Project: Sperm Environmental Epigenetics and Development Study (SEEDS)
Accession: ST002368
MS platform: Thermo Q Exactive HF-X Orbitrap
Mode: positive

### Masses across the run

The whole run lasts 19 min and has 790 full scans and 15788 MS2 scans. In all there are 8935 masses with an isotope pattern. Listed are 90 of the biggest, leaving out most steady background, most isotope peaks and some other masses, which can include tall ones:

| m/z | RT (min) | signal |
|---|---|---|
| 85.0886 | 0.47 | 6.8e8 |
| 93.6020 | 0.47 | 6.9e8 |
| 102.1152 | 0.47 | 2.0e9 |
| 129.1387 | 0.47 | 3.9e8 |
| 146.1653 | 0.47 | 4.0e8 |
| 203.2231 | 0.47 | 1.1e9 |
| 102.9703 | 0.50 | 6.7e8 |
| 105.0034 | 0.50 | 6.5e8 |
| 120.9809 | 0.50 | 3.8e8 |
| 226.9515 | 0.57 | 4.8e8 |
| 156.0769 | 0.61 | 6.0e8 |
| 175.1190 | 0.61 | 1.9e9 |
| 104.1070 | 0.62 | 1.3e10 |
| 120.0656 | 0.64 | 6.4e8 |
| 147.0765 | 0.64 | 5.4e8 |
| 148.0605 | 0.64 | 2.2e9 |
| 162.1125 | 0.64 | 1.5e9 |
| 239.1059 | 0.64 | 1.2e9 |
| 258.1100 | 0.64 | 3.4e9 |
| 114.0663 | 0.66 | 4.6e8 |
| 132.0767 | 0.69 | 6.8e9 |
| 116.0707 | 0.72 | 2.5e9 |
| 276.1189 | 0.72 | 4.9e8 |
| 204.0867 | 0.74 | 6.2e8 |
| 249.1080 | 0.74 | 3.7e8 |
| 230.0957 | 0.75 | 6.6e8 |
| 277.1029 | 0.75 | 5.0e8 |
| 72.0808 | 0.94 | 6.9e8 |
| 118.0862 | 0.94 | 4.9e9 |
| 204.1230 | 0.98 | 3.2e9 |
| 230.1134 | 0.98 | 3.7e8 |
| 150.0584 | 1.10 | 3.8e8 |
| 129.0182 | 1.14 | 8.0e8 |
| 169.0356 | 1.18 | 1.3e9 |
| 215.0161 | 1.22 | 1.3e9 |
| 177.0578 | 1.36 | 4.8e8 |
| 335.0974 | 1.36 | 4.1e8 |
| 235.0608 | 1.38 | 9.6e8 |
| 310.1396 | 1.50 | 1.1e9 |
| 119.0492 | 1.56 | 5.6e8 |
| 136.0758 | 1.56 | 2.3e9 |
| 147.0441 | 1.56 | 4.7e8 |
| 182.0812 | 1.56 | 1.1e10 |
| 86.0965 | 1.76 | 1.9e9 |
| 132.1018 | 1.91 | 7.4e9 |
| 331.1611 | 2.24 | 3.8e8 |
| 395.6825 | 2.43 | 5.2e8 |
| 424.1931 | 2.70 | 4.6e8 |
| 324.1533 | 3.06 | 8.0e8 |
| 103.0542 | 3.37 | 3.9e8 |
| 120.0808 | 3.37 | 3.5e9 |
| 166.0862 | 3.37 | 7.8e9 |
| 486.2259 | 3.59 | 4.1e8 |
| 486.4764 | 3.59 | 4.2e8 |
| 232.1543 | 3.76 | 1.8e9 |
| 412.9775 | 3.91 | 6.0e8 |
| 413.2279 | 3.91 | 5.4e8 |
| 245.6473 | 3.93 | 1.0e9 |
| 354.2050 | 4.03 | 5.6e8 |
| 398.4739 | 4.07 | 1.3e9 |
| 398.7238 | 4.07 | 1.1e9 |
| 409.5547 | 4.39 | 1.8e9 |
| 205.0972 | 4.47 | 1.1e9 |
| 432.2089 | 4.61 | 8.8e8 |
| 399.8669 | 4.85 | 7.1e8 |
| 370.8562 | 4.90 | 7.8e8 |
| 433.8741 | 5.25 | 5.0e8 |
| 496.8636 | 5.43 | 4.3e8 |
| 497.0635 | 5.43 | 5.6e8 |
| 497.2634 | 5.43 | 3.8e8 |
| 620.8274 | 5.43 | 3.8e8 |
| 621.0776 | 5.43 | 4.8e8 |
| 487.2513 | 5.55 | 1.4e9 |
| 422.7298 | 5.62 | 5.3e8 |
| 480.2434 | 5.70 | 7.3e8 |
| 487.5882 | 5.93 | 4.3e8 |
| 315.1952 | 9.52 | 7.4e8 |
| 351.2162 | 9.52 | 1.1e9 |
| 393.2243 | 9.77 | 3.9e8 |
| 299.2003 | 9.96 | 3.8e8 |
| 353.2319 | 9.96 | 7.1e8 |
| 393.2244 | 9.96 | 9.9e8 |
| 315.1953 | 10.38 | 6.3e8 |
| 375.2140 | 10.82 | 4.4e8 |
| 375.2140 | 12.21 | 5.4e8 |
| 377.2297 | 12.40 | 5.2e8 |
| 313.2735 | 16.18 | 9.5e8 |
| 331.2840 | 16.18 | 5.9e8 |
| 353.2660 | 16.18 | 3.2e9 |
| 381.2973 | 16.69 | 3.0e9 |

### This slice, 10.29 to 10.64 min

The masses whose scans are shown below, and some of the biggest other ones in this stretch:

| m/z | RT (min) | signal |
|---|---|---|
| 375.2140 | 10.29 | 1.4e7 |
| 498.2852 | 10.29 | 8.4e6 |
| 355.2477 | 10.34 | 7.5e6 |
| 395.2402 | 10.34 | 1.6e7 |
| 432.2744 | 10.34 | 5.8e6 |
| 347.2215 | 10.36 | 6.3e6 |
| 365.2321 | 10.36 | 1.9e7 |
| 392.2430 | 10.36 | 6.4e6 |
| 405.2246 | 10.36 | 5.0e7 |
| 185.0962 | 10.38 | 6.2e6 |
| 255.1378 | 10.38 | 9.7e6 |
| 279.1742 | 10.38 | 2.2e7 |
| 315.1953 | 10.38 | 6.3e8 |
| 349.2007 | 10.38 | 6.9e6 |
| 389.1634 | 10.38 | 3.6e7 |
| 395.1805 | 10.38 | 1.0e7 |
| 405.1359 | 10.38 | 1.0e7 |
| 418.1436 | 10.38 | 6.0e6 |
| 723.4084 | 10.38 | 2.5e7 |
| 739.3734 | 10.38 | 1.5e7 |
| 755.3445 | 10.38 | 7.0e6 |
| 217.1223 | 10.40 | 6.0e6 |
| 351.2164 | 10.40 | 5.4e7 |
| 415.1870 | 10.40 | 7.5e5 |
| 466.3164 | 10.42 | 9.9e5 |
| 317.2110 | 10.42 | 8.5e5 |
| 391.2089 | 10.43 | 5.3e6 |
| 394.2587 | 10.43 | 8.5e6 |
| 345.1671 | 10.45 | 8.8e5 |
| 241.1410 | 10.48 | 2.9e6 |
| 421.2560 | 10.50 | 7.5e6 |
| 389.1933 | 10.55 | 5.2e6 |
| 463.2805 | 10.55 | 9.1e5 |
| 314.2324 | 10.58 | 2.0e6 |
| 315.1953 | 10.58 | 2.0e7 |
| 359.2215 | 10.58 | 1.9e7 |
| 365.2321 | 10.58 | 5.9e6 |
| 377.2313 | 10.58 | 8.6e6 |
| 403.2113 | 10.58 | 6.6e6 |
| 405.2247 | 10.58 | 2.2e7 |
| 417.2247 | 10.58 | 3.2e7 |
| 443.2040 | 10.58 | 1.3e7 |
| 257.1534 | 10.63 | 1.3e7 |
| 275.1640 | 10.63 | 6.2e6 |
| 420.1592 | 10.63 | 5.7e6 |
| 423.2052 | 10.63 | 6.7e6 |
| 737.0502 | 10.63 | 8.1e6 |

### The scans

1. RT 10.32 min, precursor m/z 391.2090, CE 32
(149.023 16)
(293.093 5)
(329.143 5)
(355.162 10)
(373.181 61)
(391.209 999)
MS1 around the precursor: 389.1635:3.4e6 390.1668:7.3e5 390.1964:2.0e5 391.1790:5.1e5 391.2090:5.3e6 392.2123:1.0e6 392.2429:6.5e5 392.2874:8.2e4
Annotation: Tentative composition C20H32NaO6+. A better scan would help confirm this.

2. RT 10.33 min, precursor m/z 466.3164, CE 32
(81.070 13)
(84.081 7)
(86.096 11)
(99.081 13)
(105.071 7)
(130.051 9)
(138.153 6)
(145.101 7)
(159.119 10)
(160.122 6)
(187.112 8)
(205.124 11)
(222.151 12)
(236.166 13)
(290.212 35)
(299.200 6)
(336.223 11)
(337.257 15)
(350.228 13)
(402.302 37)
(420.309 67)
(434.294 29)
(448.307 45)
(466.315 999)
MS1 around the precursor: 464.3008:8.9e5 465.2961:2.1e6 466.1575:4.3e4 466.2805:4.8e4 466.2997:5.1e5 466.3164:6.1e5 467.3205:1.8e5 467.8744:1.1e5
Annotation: The ion is C26H44NO6+.

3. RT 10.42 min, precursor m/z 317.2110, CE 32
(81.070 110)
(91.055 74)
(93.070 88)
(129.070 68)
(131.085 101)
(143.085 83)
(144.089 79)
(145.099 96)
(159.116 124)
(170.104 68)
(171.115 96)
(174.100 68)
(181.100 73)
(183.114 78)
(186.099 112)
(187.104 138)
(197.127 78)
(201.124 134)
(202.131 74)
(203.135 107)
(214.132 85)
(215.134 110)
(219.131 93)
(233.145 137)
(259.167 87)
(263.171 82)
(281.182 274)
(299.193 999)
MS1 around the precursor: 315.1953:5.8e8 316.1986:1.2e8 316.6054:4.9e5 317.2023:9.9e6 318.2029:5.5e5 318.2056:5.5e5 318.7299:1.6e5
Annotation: Low-mass fragments fit 170.104 C6H12N5O+, 131.085 C10H11+, 129.070 C10H9+, 93.070 C7H9+, 81.070 C6H9+. The spectrum may be mixed.

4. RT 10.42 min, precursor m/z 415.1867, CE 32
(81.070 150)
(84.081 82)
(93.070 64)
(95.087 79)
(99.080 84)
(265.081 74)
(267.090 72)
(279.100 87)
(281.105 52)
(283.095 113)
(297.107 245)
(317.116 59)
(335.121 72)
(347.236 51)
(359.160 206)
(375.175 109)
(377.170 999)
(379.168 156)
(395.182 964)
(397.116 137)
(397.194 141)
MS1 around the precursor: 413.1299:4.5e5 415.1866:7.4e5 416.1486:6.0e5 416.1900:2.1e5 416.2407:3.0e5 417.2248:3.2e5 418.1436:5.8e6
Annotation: Tentative composition C22H32KO5+. This ion alone may not settle the call.

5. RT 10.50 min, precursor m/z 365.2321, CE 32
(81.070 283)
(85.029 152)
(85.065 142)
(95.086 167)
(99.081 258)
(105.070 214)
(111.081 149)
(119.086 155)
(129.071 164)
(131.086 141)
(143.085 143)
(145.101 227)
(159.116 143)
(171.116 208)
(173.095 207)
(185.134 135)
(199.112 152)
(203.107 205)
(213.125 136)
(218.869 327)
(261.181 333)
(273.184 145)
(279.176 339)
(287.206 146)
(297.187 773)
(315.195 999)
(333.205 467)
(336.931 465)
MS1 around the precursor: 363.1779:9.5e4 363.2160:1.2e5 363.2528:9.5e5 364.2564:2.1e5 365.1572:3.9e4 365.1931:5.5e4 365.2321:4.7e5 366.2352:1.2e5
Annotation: The ion is C21H33O5+.
Peak assignments: 81.070 C6H9+; 85.029 C4H5O2+; 85.065 C5H9O+; 95.086 C7H11+; 99.081 C6H11O+; 105.070 C8H9+; 111.081 C7H11O+; 119.086 C9H11+; 129.071 C10H9+; 131.086 C10H11+; 143.085 C11H11+; 145.101 C11H13+; 171.116 C13H15+; 185.134 C14H17+; 199.112 C14H15O+; 203.107 C13H15O2+; 315.195 C20H27O3+; 333.205 C20H29O4+ loss of CH4O

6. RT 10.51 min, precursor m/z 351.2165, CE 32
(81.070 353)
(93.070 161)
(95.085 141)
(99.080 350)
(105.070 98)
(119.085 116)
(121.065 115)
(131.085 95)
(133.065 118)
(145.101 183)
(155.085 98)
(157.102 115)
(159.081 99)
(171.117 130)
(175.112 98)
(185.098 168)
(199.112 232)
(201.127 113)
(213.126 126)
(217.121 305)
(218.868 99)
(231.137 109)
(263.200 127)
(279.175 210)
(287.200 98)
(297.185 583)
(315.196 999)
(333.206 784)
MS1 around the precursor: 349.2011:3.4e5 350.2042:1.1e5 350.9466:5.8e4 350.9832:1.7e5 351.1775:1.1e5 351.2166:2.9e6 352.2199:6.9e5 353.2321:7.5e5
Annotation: The ion is C20H31O5+.
Peak assignments: 81.070 C6H9+; 93.070 C7H9+; 95.085 C7H11+; 99.080 C6H11O+; 105.070 C8H9+; 119.085 C9H11+; 121.065 C8H9O+; 131.085 C10H11+; 133.065 C9H9O+; 145.101 C11H13+; 155.085 C12H11+; 157.102 C12H13+; 159.081 C11H11O+; 171.117 C13H15+; 175.112 C12H15O+; 201.127 C14H17O+; 231.137 C15H19O2+; 263.200 C17H27O2+ loss of C3H4O3; 279.175 C20H23O+; 287.200 C19H27O2+ loss of CH2O2 + H2O; 297.185 C20H25O2+ loss of 3 H2O; 315.196 C20H27O3+ loss of 2 H2O; 333.206 C20H29O4+ loss of H2O

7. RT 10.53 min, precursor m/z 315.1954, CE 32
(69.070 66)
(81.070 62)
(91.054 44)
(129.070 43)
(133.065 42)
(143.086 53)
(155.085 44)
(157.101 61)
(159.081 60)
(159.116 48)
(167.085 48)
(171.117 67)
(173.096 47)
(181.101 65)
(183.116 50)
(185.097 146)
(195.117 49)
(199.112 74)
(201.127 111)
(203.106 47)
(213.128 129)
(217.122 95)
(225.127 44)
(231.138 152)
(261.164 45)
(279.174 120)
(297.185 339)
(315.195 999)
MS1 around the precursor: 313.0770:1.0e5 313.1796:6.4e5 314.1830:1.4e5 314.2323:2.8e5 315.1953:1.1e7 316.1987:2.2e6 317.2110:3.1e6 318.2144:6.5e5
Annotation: The ion is C20H27O3+.
Peak assignments: 69.070 C5H9+; 81.070 C6H9+; 91.054 C7H7+; 129.070 C10H9+; 133.065 C9H9O+; 143.086 C11H11+; 155.085 C12H11+; 157.101 C12H13+; 159.081 C11H11O+; 159.116 C12H15+; 167.085 C13H11+; 171.117 C13H15+; 173.096 C12H13O+; 181.101 C14H13+; 183.116 C14H15+; 185.097 C13H13O+; 195.117 C15H15+; 199.112 C14H15O+; 201.127 C14H17O+; 203.106 C13H15O2+; 213.128 C15H17O+; 217.122 C14H17O2+ loss of C6H10O; 225.127 C16H17O+ loss of C4H10O2; 231.138 C15H19O2+ loss of C5H8O; 261.164 C20H21+ loss of 3 H2O; 279.174 C20H23O+ loss of 2 H2O; 297.185 C20H25O2+ loss of H2O; 315.195 precursor

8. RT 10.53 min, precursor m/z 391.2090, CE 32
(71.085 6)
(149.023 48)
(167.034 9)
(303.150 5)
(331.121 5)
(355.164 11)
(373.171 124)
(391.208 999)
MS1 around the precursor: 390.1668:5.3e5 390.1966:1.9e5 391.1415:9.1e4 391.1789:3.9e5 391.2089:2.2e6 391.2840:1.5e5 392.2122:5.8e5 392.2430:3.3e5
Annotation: Ion C20H32NaO6+, likely [M+Na]+ of C20H32O6; structure open.

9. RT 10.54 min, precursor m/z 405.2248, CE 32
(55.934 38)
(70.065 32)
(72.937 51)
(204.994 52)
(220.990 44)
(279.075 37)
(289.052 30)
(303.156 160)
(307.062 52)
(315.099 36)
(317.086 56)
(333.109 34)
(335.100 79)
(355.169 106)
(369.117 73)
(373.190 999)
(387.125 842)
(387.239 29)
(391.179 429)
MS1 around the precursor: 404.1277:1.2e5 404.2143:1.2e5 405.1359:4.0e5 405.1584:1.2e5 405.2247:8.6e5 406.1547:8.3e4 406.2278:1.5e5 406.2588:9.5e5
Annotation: The ion is C21H34NaO6+. A better scan would help confirm this. Some main peaks are unassigned, so the spectrum may be mixed.

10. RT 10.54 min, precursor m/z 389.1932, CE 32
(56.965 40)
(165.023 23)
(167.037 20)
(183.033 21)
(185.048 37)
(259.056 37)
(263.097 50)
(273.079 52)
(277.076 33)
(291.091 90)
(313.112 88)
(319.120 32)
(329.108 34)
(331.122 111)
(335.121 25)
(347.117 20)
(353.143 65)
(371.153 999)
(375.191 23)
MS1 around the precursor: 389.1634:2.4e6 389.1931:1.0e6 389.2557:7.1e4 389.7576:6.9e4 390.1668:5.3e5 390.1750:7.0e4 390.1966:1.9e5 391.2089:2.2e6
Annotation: Tentative composition C20H30NaO6+. This ion alone may not settle the call. The spectrum may be mixed.

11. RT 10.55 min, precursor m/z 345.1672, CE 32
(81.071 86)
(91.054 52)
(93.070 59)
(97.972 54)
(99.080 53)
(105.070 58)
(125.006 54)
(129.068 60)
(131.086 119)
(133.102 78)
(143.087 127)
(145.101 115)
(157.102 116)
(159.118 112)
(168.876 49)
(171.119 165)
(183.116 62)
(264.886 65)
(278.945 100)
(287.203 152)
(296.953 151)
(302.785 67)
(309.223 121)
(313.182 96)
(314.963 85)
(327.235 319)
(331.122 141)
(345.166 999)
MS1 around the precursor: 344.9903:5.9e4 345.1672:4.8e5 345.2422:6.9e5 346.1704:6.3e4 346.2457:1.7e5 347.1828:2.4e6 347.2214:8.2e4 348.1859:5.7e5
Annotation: Low-mass fragments fit 157.102 C12H13+, 145.101 C11H13+, 131.086 C10H11+, 105.070 C8H9+, 93.070 C7H9+. The spectrum may be mixed.

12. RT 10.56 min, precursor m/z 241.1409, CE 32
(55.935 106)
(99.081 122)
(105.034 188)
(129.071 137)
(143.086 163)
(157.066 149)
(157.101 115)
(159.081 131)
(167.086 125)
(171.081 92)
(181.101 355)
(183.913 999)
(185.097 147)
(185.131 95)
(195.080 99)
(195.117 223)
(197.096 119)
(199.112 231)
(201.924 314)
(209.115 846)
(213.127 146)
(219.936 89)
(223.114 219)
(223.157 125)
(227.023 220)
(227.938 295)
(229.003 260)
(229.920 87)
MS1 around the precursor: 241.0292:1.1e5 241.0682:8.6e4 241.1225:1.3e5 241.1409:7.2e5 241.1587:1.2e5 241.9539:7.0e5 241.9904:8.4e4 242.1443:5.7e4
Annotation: Precursor loses CH4O to 209.115. Low-mass fragments fit 99.081 C6H11O+.

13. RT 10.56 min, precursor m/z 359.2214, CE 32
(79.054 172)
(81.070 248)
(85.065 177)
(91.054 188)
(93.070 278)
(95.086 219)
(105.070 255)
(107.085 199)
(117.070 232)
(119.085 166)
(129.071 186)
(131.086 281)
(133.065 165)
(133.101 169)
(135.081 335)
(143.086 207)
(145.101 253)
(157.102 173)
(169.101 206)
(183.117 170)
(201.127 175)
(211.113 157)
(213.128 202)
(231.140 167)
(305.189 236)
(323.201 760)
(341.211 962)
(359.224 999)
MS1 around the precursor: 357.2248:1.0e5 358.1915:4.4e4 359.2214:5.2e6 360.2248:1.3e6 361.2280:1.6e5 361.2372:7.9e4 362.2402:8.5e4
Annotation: The ion is C22H31O4+.
Peak assignments: 79.054 C6H7+; 81.070 C6H9+; 85.065 C5H9O+; 91.054 C7H7+; 93.070 C7H9+; 95.086 C7H11+; 105.070 C8H9+; 107.085 C8H11+; 117.070 C9H9+; 119.085 C9H11+; 129.071 C10H9+; 131.086 C10H11+; 133.065 C9H9O+; 133.101 C10H13+; 135.081 C9H11O+; 143.086 C11H11+; 145.101 C11H13+; 157.102 C12H13+; 169.101 C13H13+; 183.117 C14H15+; 201.127 C14H17O+; 211.113 C15H15O+; 213.128 C15H17O+; 305.189 C22H25O+ loss of 3 H2O; 323.201 C22H27O2+ loss of 2 H2O; 341.211 C22H29O3+ loss of H2O; 359.224 precursor

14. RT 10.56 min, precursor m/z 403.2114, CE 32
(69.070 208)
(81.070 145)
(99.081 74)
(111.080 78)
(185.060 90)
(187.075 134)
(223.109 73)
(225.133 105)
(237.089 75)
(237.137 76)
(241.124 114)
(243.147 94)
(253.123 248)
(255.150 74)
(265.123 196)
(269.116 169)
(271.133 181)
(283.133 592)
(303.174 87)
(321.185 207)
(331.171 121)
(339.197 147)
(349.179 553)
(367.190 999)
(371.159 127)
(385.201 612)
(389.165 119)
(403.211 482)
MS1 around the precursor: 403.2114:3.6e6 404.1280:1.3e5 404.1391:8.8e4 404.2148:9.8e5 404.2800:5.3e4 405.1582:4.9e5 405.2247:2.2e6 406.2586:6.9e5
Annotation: The ion is C23H31O6+.
Peak assignments: 69.070 C5H9+; 81.070 C6H9+; 99.081 C6H11O+; 111.080 C7H11O+; 185.060 C12H9O2+; 187.075 C12H11O2+; 225.133 C9H21O6+; 253.123 C17H17O2+; 271.133 C17H19O3+; 283.133 C18H19O3+; 303.174 C22H23O+; 321.185 C22H25O2+; 339.197 C22H27O3+ loss of CH2O2 + H2O; 349.179 C23H25O3+ loss of 3 H2O; 367.190 C23H27O4+ loss of 2 H2O; 385.201 C23H29O5+ loss of H2O; 403.211 precursor

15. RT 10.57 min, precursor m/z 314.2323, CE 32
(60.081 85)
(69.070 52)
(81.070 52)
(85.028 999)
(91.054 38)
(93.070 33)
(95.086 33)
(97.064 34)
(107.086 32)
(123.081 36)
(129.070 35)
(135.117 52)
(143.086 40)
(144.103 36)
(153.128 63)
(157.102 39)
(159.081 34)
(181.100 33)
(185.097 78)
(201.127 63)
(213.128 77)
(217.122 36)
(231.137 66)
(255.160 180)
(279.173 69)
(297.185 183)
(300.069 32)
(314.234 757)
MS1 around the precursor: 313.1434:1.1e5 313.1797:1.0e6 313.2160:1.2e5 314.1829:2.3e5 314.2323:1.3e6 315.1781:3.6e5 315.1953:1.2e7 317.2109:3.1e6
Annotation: [M+H]+ of CAR 10:1, C17H31NO4 (rule-based lipid annotation).
Peak assignments: 60.081 C3H10N+; 69.070 C5H9+; 81.070 C6H9+; 85.028 C4H5O2+; 135.117 C10H15+; 143.086 C11H11+; 153.128 C10H17O+; 201.127 C14H17O+; 255.160 C14H23O4+ loss of C3H9N; 314.234 precursor

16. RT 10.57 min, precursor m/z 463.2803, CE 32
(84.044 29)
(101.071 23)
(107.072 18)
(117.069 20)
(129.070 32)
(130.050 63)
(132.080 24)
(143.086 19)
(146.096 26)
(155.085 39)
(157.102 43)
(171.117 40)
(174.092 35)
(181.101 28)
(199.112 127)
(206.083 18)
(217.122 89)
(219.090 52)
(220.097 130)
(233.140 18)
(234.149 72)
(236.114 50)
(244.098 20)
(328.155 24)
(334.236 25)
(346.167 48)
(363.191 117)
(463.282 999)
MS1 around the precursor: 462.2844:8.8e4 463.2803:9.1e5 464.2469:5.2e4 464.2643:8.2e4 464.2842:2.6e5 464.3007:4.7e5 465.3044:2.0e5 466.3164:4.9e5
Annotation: Low-mass fragments fit 171.117 C13H15+, 155.085 C12H11+, 143.086 C11H11+, 130.050 C5H8NO3+, 129.070 C10H9+, 101.071 C4H9N2O+, 84.044 C4H6NO+. Commonly read as 84.044 (glutamate or glutamine fragment), though other structures fit. Ranked ion formulas (unconfirmed): C25H39N2O6+, score 0.50.

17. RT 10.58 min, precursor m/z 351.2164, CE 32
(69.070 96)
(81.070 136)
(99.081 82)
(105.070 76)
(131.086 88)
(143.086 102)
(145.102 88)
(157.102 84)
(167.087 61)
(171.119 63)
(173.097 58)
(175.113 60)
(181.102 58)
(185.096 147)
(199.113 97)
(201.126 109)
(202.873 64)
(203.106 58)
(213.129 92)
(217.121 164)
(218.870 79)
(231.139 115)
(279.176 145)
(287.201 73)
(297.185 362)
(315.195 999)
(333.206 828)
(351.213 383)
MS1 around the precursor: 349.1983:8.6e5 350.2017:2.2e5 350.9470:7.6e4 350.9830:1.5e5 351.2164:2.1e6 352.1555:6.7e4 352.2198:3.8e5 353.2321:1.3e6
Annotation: Ion C20H31O5+, likely [M+H]+ of C20H30O5; structure open.
Peak assignments: 69.070 C5H9+; 81.070 C6H9+; 99.081 C6H11O+; 105.070 C8H9+; 131.086 C10H11+; 143.086 C11H11+; 145.102 C11H13+; 157.102 C12H13+; 167.087 C13H11+; 173.097 C12H13O+; 175.113 C12H15O+; 181.102 C14H13+; 185.096 C13H13O+; 203.106 C13H15O2+; 231.139 C15H19O2+; 279.176 C20H23O+; 287.201 C19H27O2+ loss of CH2O2 + H2O; 297.185 C20H25O2+ loss of 3 H2O; 315.195 C20H27O3+ loss of 2 H2O; 333.206 C20H29O4+ loss of H2O; 351.213 precursor

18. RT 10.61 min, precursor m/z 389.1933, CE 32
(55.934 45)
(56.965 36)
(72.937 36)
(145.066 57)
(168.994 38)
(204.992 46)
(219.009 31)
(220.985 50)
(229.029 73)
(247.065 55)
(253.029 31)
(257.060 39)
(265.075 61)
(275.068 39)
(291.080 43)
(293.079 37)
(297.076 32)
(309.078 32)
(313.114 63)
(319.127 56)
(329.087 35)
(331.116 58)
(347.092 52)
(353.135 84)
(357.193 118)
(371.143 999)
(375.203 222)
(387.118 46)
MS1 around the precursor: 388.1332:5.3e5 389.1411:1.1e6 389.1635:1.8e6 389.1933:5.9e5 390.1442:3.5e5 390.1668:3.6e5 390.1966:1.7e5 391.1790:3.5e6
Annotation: Tentative composition C20H30NaO6+. This ion alone may not settle the call. The spectrum may be mixed.

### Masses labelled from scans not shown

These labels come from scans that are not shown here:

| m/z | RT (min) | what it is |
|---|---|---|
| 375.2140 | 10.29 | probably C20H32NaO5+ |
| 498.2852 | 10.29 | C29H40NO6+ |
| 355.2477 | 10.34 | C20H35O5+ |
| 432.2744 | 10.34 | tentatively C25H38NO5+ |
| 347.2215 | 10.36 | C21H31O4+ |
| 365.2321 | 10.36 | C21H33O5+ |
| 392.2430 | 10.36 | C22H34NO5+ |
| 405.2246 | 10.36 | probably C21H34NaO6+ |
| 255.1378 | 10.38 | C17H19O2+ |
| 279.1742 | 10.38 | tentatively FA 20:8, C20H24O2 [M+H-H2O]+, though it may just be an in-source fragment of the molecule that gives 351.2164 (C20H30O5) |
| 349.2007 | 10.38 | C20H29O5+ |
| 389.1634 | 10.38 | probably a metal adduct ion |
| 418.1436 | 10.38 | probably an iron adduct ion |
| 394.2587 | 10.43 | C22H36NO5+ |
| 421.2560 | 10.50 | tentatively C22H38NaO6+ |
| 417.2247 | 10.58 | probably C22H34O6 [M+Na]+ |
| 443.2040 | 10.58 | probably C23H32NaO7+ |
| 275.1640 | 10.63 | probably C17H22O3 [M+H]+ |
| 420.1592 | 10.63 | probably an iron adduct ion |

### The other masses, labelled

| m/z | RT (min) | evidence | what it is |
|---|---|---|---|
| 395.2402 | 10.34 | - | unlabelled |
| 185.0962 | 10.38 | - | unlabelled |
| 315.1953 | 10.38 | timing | probably [M+H-2H2O]+ of the molecule that gives 351.2164 (C20H30O5) |
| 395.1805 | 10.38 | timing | probably [M+2Na-H]+ of the molecule that gives 351.2164 (C20H30O5) |
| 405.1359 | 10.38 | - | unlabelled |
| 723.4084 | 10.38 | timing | probably [2M+Na]+ of the molecule that gives 351.2164 (C20H30O5) |
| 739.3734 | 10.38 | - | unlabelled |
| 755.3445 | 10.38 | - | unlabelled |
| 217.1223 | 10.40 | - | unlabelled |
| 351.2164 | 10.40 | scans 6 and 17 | probably C20H30O5 [M+H]+ |
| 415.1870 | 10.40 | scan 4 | tentatively C22H32KO5+ |
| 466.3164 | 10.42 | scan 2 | probably C26H44NO6+ |
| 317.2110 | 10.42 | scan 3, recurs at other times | unlabelled (perhaps background, or a peak's tail) |
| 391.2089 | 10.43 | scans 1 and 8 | probably C20H32O6 [M+Na]+ |
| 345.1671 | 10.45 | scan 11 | unlabelled |
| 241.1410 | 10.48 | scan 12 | unlabelled |
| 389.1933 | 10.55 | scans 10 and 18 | tentatively C20H30NaO6+ (the spectrum may be mixed) |
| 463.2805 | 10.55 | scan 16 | unlabelled |
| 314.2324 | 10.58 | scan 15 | CAR 10:1, C17H31NO4 [M+H]+ |
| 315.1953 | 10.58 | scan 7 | C20H27O3+ |
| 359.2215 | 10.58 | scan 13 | C22H31O4+ |
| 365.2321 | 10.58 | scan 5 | C21H33O5+ |
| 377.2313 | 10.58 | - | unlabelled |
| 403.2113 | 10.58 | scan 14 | C23H31O6+ |
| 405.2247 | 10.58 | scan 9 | probably C21H34NaO6+ (the spectrum may be mixed) |
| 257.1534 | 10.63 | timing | probably [M+H-H2O]+ of the molecule that gives 275.1640 (C17H22O3) |
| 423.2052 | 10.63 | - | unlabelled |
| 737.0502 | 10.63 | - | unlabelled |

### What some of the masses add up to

- At 10.40 min, 4 masses probably come from one molecule, C20H30O5: 351.2164 [M+H]+, 315.1953 [M+H-2H2O]+, 395.1805 [M+2Na-H]+ and 723.4084 [2M+Na]+.
- At 10.63 min, 2 masses probably come from one molecule, C17H22O3: 275.1640 [M+H]+ and 257.1534 [M+H-H2O]+.